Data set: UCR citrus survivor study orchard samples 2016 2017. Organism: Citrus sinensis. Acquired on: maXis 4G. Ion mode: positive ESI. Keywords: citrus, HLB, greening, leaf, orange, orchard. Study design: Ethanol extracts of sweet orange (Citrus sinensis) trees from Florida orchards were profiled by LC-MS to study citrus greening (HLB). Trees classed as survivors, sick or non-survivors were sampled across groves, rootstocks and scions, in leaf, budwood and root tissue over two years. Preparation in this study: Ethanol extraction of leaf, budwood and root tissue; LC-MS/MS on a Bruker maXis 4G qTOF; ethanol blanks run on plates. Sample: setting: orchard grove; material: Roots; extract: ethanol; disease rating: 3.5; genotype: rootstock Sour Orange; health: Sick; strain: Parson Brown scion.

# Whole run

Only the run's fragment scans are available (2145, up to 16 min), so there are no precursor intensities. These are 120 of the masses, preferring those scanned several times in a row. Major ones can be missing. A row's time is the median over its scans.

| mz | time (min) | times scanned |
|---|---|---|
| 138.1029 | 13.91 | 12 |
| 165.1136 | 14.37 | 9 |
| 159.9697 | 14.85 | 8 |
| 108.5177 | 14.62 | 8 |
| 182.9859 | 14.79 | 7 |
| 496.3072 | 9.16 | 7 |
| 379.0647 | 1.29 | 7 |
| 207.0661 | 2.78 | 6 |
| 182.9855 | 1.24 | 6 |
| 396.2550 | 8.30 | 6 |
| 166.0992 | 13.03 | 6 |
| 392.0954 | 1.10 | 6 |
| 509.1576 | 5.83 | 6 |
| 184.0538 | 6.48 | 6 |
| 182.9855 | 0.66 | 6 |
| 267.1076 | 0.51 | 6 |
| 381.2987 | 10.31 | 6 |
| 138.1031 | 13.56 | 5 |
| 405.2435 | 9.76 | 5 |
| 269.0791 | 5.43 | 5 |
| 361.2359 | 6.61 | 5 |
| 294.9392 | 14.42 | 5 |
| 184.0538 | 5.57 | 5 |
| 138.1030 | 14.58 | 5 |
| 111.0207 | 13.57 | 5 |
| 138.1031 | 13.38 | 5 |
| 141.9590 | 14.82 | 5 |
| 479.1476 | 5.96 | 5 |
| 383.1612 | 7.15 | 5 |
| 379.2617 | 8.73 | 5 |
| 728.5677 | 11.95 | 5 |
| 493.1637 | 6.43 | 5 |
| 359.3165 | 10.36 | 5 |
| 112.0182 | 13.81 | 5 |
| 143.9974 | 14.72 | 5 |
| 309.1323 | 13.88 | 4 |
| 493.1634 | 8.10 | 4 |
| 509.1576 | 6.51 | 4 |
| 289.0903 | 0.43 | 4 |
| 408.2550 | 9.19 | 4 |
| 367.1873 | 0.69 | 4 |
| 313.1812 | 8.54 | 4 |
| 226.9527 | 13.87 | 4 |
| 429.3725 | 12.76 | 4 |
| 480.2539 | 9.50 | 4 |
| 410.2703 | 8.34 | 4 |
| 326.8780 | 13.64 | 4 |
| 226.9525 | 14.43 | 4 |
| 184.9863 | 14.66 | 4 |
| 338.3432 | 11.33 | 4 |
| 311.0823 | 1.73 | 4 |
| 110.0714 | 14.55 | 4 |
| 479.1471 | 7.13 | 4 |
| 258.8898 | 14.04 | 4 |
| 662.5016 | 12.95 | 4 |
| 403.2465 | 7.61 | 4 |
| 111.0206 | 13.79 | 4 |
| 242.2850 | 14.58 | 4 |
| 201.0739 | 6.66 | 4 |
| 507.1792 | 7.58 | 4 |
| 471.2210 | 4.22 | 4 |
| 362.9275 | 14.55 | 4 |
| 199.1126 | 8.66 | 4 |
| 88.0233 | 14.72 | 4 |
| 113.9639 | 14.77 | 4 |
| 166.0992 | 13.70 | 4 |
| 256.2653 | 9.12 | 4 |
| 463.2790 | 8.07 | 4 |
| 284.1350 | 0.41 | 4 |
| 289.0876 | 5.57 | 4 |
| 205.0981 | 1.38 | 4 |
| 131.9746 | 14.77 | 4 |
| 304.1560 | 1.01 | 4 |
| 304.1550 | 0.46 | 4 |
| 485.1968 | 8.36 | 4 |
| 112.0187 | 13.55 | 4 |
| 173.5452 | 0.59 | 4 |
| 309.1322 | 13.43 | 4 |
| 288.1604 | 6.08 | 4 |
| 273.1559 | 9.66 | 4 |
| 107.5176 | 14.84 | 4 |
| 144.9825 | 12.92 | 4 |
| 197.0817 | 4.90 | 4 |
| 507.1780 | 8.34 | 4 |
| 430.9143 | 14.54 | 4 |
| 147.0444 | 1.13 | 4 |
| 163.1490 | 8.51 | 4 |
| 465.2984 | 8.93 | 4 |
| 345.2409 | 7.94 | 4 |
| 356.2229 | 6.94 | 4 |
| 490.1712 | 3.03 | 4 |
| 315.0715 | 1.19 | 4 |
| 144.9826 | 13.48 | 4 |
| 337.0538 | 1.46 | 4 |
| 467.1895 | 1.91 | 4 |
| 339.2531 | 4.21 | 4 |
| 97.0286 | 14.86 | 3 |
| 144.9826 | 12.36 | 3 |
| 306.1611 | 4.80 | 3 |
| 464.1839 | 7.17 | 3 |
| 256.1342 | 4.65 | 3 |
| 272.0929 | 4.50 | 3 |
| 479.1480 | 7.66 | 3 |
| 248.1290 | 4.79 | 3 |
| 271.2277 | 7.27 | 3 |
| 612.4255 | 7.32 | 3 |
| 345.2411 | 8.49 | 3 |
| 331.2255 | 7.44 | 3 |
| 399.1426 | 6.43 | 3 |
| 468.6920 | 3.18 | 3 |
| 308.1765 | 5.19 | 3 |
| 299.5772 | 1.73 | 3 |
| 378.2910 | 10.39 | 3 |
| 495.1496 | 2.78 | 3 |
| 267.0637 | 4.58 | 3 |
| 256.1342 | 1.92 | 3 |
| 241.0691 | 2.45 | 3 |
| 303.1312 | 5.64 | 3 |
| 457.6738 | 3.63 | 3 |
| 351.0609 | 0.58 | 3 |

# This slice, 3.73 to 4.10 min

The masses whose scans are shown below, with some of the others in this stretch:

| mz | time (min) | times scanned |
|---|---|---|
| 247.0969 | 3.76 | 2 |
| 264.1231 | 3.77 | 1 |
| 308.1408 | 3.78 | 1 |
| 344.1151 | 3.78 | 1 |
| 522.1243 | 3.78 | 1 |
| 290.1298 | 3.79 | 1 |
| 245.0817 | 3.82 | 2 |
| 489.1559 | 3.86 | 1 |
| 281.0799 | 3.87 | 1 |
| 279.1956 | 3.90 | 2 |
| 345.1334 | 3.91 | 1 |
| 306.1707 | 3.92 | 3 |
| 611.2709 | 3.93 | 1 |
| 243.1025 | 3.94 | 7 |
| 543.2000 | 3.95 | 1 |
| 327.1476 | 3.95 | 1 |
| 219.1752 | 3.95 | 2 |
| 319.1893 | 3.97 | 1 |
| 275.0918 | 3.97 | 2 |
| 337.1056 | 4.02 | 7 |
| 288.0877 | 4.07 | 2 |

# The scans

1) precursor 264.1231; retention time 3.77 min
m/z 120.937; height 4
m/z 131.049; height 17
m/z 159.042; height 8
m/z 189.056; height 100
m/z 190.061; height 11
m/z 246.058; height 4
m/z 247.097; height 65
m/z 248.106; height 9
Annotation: Likely formula C14H14O4 ([M+NH4]+, ion C14H18NO4+). Class: Coumarins and derivatives.
Fragment ions:
247.097 C14H15O4+
189.056 C11H9O3+
131.049 C9H7O+
Chance of each structure for C14H14O4 [M+NH4]+:
7-methoxy-8-(3-oxobutyl)chromen-2-one, COc1ccc2ccc(=O)oc2c1CCC(C)=O: 46%
none of these: 54%

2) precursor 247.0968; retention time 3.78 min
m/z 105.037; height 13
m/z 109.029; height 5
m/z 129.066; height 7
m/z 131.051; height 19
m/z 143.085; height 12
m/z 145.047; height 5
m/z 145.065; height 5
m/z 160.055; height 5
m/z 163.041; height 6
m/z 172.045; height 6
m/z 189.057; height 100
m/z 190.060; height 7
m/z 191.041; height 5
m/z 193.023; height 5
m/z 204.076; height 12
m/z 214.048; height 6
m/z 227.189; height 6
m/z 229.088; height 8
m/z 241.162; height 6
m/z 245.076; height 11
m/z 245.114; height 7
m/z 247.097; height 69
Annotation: Appears at about the same time as scan 1, and together they fit one molecule, C14H14O4, as [M+NH4]+ there and [M+H]+ here. The ion is then C14H15O4+.
Fragment ions:
247.097 C14H15O4+ precursor
229.088 C14H13O3+
189.057 C11H9O3+
163.041 C9H7O3+
145.065 C10H9O+
143.085 C11H11+
109.029 C6H5O2+
Chance of each structure for C14H14O4 [M+H]+:
Diallyl phthalate, C=CCOC(=O)c1ccccc1C(=O)OCC=C: 10%
7-methoxy-8-(3-oxobutyl)chromen-2-one, COc1ccc2ccc(=O)oc2c1CCC(C)=O: 7%
none of these: 83%

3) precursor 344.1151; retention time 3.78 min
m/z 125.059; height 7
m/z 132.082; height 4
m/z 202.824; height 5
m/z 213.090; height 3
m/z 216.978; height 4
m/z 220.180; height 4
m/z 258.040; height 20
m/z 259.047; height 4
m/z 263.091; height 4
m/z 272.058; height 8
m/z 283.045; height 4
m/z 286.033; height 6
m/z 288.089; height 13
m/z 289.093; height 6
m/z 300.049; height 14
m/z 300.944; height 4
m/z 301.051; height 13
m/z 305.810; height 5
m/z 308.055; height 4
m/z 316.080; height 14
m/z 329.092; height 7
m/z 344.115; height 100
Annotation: Tentative formulas, best first: C18H18NO6+ 0.12. By mass alone: 132.082 C9H10N+.

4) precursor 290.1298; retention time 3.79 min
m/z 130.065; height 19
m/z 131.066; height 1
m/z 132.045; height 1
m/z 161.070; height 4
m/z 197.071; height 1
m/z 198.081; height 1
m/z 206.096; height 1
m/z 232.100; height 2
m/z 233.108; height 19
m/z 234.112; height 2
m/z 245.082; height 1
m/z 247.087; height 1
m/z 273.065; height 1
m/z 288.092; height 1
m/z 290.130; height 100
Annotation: Likely formula C18H15N3O ([M+H]+, ion C18H16N3O+).
Fragment ions:
290.130 C18H16N3O+ precursor
247.087 C16H11N2O+
233.108 C16H13N2+
206.096 C15H12N+
197.071 C12H9N2O+
161.070 C9H9N2O+
132.045 C8H6NO+
130.065 C9H8N+

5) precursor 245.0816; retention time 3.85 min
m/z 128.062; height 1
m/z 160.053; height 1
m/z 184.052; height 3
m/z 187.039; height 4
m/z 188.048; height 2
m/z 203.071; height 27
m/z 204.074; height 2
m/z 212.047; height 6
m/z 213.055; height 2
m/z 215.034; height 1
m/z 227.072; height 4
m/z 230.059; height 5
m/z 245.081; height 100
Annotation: Composition C14H13O4+; not identified further.
Fragment ions:
245.081 C14H13O4+ precursor
227.072 C14H11O3+
215.034 C12H7O4+
213.055 C13H9O3+
203.071 C12H11O3+
187.039 C11H7O3+

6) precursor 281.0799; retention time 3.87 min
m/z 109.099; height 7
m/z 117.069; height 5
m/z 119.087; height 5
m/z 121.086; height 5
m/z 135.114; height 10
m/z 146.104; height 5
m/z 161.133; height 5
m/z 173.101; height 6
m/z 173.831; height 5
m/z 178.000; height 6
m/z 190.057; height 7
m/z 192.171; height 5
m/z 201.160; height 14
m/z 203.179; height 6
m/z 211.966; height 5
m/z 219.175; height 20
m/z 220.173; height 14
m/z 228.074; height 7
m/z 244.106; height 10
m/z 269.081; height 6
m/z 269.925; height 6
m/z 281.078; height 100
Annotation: Best ion formula, uncertain: C15H14NaO4+. This ion alone may not settle the call.

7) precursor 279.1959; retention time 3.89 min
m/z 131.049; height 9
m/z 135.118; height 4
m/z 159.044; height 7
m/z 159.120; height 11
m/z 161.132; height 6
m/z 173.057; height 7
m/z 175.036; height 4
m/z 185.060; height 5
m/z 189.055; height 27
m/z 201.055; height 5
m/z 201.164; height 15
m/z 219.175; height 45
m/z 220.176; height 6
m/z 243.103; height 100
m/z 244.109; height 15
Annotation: Best ion formula, uncertain: C17H27O3+. Much of the strong signal is not assigned to this ion.

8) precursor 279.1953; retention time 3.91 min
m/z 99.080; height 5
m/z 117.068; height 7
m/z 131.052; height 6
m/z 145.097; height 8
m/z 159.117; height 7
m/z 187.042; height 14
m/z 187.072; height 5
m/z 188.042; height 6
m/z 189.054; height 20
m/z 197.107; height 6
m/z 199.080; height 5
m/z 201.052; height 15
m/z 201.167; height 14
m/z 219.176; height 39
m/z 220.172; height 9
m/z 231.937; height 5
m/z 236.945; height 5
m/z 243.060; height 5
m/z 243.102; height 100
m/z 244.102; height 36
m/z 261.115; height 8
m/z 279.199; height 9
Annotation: Best ion formula, uncertain: C17H27O3+. This scan alone may not settle the call. Much of the strong signal is not assigned to this ion.

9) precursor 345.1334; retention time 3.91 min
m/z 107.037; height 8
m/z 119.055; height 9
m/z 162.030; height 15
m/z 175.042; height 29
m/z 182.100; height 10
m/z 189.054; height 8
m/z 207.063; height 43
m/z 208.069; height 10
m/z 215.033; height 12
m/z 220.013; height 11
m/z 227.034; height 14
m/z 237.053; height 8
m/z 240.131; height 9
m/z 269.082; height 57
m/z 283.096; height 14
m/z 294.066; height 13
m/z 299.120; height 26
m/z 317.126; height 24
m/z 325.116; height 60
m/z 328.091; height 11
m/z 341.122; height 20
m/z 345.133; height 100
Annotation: Best ion formula, uncertain: C19H21O6+. This scan alone may not settle the call.

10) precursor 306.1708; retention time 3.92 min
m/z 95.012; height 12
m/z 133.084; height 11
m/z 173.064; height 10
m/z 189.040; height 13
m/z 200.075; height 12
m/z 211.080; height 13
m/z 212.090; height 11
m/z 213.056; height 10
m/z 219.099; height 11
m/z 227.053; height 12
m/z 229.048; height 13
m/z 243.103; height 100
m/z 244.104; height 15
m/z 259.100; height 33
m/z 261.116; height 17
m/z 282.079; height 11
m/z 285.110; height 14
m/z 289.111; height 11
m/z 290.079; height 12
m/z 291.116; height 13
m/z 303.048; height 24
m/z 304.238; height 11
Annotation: Best ion formula, uncertain: C17H24NO4+. Much of the strong signal is not assigned to this ion.

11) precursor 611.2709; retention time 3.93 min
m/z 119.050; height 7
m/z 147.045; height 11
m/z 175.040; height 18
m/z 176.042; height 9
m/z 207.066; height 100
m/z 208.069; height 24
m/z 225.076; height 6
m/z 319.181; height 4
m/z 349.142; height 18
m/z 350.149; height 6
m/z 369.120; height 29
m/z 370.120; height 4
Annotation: Best ion formula, uncertain: C30H43O13+.
Fragment ions:
369.120 C17H21O9+
225.076 C11H13O5+
207.066 C11H11O4+
175.040 C10H7O3+
147.045 C9H7O2+
119.050 C8H7O+
Chance of each structure for C30H42O13 [M+H]+:
COc1cc(C=CC(=O)OCC2OC(OC3CC(C)(C)C4(C=CC(C)O)OC4(C)C3O)C(O)C(O)C2O)cc(OC)c1O (in silico): 7%
COc1cc(C=CC(=O)OCC2OC(OC3CC(C)C(O)(C=CC(=O)CO)C(C)(C)C3)C(O)C(O)C2O)cc(OC)c1O (in silico): 3%
none of these: 90%

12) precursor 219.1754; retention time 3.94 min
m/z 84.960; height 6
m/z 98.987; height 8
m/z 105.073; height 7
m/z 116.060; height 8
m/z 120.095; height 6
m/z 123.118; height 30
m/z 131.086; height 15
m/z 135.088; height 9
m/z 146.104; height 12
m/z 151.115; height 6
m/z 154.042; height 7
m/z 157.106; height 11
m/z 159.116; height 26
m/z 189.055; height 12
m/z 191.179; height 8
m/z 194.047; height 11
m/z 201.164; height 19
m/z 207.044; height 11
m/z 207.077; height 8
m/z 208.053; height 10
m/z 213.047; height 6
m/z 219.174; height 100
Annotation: Best ion formula, uncertain: C15H23O+.

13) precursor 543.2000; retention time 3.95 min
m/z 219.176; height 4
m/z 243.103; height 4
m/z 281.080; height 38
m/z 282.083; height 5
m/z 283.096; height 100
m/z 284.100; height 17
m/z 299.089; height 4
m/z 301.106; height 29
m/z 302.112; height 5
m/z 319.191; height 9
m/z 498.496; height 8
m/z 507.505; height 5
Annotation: Composition C30H32NaO8+; not identified further.
Fragment ions:
299.089 C15H16NaO5+
243.103 C15H15O3+
219.176 C15H23O+

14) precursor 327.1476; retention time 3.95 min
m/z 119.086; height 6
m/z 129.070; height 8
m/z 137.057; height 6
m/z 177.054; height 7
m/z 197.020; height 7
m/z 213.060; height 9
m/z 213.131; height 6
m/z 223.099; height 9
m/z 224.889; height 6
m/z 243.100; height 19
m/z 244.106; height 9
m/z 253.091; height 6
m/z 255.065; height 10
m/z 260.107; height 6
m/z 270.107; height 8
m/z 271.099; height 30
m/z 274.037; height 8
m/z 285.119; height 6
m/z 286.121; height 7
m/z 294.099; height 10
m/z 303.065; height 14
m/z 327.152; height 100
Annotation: By mass alone: 129.070 C10H9+, 119.086 C9H11+.

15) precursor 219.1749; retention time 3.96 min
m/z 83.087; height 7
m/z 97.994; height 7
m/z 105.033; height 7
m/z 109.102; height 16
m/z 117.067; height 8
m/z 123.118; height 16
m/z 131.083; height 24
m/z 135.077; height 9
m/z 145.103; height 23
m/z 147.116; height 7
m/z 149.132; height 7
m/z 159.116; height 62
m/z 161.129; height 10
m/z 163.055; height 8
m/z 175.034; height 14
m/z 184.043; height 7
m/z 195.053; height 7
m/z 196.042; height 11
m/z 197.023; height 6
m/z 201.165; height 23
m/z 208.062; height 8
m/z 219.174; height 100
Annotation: Composition C15H23O+; not identified further.

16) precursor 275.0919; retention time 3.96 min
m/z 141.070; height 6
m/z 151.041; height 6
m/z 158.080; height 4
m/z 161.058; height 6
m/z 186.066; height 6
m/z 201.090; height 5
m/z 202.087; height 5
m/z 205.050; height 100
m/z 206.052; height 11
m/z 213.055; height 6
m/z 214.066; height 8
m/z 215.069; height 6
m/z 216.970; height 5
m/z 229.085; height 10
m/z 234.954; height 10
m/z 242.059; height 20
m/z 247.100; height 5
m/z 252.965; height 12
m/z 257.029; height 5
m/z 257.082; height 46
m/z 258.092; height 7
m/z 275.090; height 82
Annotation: Likely formula C15H14O5 ([M+H]+, ion C15H15O5+). Class: Coumarins and derivatives.
Fragment ions:
275.090 C15H15O5+ precursor
257.082 C15H13O4+
229.085 C14H13O3+
215.069 C13H11O3+
213.055 C13H9O3+
205.050 C11H9O4+
201.090 C13H13O2+
141.070 C11H9+

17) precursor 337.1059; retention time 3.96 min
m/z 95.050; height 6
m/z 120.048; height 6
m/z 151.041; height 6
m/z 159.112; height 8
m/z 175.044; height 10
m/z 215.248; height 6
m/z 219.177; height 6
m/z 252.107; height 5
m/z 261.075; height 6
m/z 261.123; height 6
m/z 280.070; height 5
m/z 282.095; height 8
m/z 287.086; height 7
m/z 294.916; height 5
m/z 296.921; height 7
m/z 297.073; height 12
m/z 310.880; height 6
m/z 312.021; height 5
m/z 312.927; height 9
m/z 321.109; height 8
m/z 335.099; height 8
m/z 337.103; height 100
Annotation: Best ion formula, uncertain: C18H18NaO5+. This ion alone may not settle the call.

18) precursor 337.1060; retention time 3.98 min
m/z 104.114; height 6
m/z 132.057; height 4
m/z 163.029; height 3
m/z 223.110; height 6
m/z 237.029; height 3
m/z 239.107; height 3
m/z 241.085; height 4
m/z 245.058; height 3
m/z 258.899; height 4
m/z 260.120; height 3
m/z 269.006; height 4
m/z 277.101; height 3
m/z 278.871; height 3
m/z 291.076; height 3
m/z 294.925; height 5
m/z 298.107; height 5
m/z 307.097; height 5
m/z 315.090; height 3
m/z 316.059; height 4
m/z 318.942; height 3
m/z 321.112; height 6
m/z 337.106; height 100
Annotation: Best ion formula, uncertain: C18H18NaO5+. This ion alone may not settle the call.

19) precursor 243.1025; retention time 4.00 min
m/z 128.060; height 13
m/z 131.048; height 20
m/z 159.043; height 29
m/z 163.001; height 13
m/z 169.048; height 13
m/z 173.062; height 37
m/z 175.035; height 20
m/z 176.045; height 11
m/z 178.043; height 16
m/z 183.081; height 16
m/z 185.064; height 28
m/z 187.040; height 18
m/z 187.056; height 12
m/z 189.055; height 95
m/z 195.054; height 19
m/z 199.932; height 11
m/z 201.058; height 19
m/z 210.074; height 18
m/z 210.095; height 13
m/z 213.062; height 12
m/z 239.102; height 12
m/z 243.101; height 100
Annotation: Composition C15H15O3+; not identified further.

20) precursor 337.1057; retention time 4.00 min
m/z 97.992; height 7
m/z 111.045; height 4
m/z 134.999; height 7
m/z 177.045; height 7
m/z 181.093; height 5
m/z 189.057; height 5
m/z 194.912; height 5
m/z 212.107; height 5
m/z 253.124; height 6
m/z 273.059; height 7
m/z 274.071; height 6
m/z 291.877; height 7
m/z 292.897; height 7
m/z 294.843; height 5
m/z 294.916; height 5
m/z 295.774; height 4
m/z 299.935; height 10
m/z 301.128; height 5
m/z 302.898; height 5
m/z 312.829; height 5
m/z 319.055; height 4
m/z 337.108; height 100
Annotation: Best ion formula, uncertain: C18H18NaO5+. This ion alone may not settle the call.

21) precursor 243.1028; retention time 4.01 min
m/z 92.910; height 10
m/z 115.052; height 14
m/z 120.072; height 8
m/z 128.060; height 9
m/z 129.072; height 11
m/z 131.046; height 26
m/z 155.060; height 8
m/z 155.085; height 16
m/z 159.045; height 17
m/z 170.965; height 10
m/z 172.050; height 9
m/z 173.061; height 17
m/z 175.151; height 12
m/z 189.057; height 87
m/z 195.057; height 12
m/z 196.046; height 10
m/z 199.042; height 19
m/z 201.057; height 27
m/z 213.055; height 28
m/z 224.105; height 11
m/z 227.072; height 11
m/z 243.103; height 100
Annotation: Composition C15H15O3+; not identified further.

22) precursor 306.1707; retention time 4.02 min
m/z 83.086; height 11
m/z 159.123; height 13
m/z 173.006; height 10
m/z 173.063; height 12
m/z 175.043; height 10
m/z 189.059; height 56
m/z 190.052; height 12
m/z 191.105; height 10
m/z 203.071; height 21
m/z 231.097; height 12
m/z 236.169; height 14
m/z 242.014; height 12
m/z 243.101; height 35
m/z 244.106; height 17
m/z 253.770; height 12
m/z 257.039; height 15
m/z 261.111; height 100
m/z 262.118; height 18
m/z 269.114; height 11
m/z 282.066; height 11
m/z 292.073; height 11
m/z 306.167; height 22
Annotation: Best ion formula, uncertain: C17H24NO4+.

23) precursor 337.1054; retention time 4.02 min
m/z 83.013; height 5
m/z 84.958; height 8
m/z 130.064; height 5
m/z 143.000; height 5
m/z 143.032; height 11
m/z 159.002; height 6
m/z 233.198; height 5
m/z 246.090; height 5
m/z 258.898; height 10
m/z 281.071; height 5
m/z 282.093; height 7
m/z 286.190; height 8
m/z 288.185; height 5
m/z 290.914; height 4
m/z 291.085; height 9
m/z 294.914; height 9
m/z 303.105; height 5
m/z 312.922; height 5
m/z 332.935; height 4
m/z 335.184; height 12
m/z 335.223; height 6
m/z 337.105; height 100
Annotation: Best ion formula, uncertain: C18H18NaO5+. This ion alone may not settle the call.

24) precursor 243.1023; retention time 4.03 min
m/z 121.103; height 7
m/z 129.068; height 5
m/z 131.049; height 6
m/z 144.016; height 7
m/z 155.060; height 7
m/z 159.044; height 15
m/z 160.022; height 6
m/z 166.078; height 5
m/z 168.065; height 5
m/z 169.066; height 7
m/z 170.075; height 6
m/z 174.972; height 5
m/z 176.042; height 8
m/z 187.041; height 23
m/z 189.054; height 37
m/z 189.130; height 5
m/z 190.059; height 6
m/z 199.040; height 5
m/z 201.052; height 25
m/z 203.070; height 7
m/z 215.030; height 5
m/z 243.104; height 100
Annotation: Composition C15H15O3+; not identified further.

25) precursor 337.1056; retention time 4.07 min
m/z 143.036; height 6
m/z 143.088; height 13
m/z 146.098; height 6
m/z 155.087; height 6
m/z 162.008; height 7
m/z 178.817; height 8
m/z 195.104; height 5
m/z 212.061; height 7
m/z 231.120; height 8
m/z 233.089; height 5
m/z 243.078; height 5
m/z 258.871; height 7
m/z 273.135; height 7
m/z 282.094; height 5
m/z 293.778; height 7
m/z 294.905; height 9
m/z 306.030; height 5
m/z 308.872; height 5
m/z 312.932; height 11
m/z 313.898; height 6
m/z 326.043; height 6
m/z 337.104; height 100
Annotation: Composition C18H18NaO5+; not identified further. This ion alone may not settle the call.

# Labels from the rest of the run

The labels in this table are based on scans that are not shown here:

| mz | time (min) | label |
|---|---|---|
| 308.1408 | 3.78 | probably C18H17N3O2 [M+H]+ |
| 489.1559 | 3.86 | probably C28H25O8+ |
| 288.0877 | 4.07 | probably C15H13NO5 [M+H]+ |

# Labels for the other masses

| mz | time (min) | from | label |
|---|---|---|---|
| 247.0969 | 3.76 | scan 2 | probably C14H14O4 [M+H]+ |
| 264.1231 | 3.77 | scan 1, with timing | probably [M+NH4]+ of the molecule that gives 247.0969 (C14H14O4) |
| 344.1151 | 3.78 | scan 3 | unassigned |
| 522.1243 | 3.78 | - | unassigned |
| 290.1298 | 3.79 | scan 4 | probably C18H15N3O [M+H]+ |
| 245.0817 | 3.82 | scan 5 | C14H13O4+ |
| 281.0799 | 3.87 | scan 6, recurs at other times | tentatively C15H14NaO4+ (perhaps background, or a peak's tail) |
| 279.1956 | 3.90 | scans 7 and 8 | tentatively C17H27O3+ (the spectrum may be mixed) |
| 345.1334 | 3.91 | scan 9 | tentatively C19H21O6+ |
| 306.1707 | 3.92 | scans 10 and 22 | tentatively C17H24NO4+ (the spectrum may be mixed) |
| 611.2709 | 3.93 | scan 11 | tentatively C30H43O13+ |
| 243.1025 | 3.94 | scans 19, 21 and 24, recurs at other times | probably C15H15O3+ (perhaps background, or a peak's tail) |
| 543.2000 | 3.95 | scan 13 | C30H32NaO8+ |
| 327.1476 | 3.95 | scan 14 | unassigned |
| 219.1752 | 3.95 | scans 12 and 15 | tentatively C15H23O+ |
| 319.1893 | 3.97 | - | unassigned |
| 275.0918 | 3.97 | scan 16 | probably C15H14O5 [M+H]+ |
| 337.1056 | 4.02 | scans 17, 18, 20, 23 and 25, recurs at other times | tentatively C18H18NaO5+ (perhaps background, or a peak's tail) |

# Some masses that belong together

- At 3.76 min, 2 masses probably come from one molecule, C14H14O4: 247.0969 [M+H]+ and 264.1231 [M+NH4]+.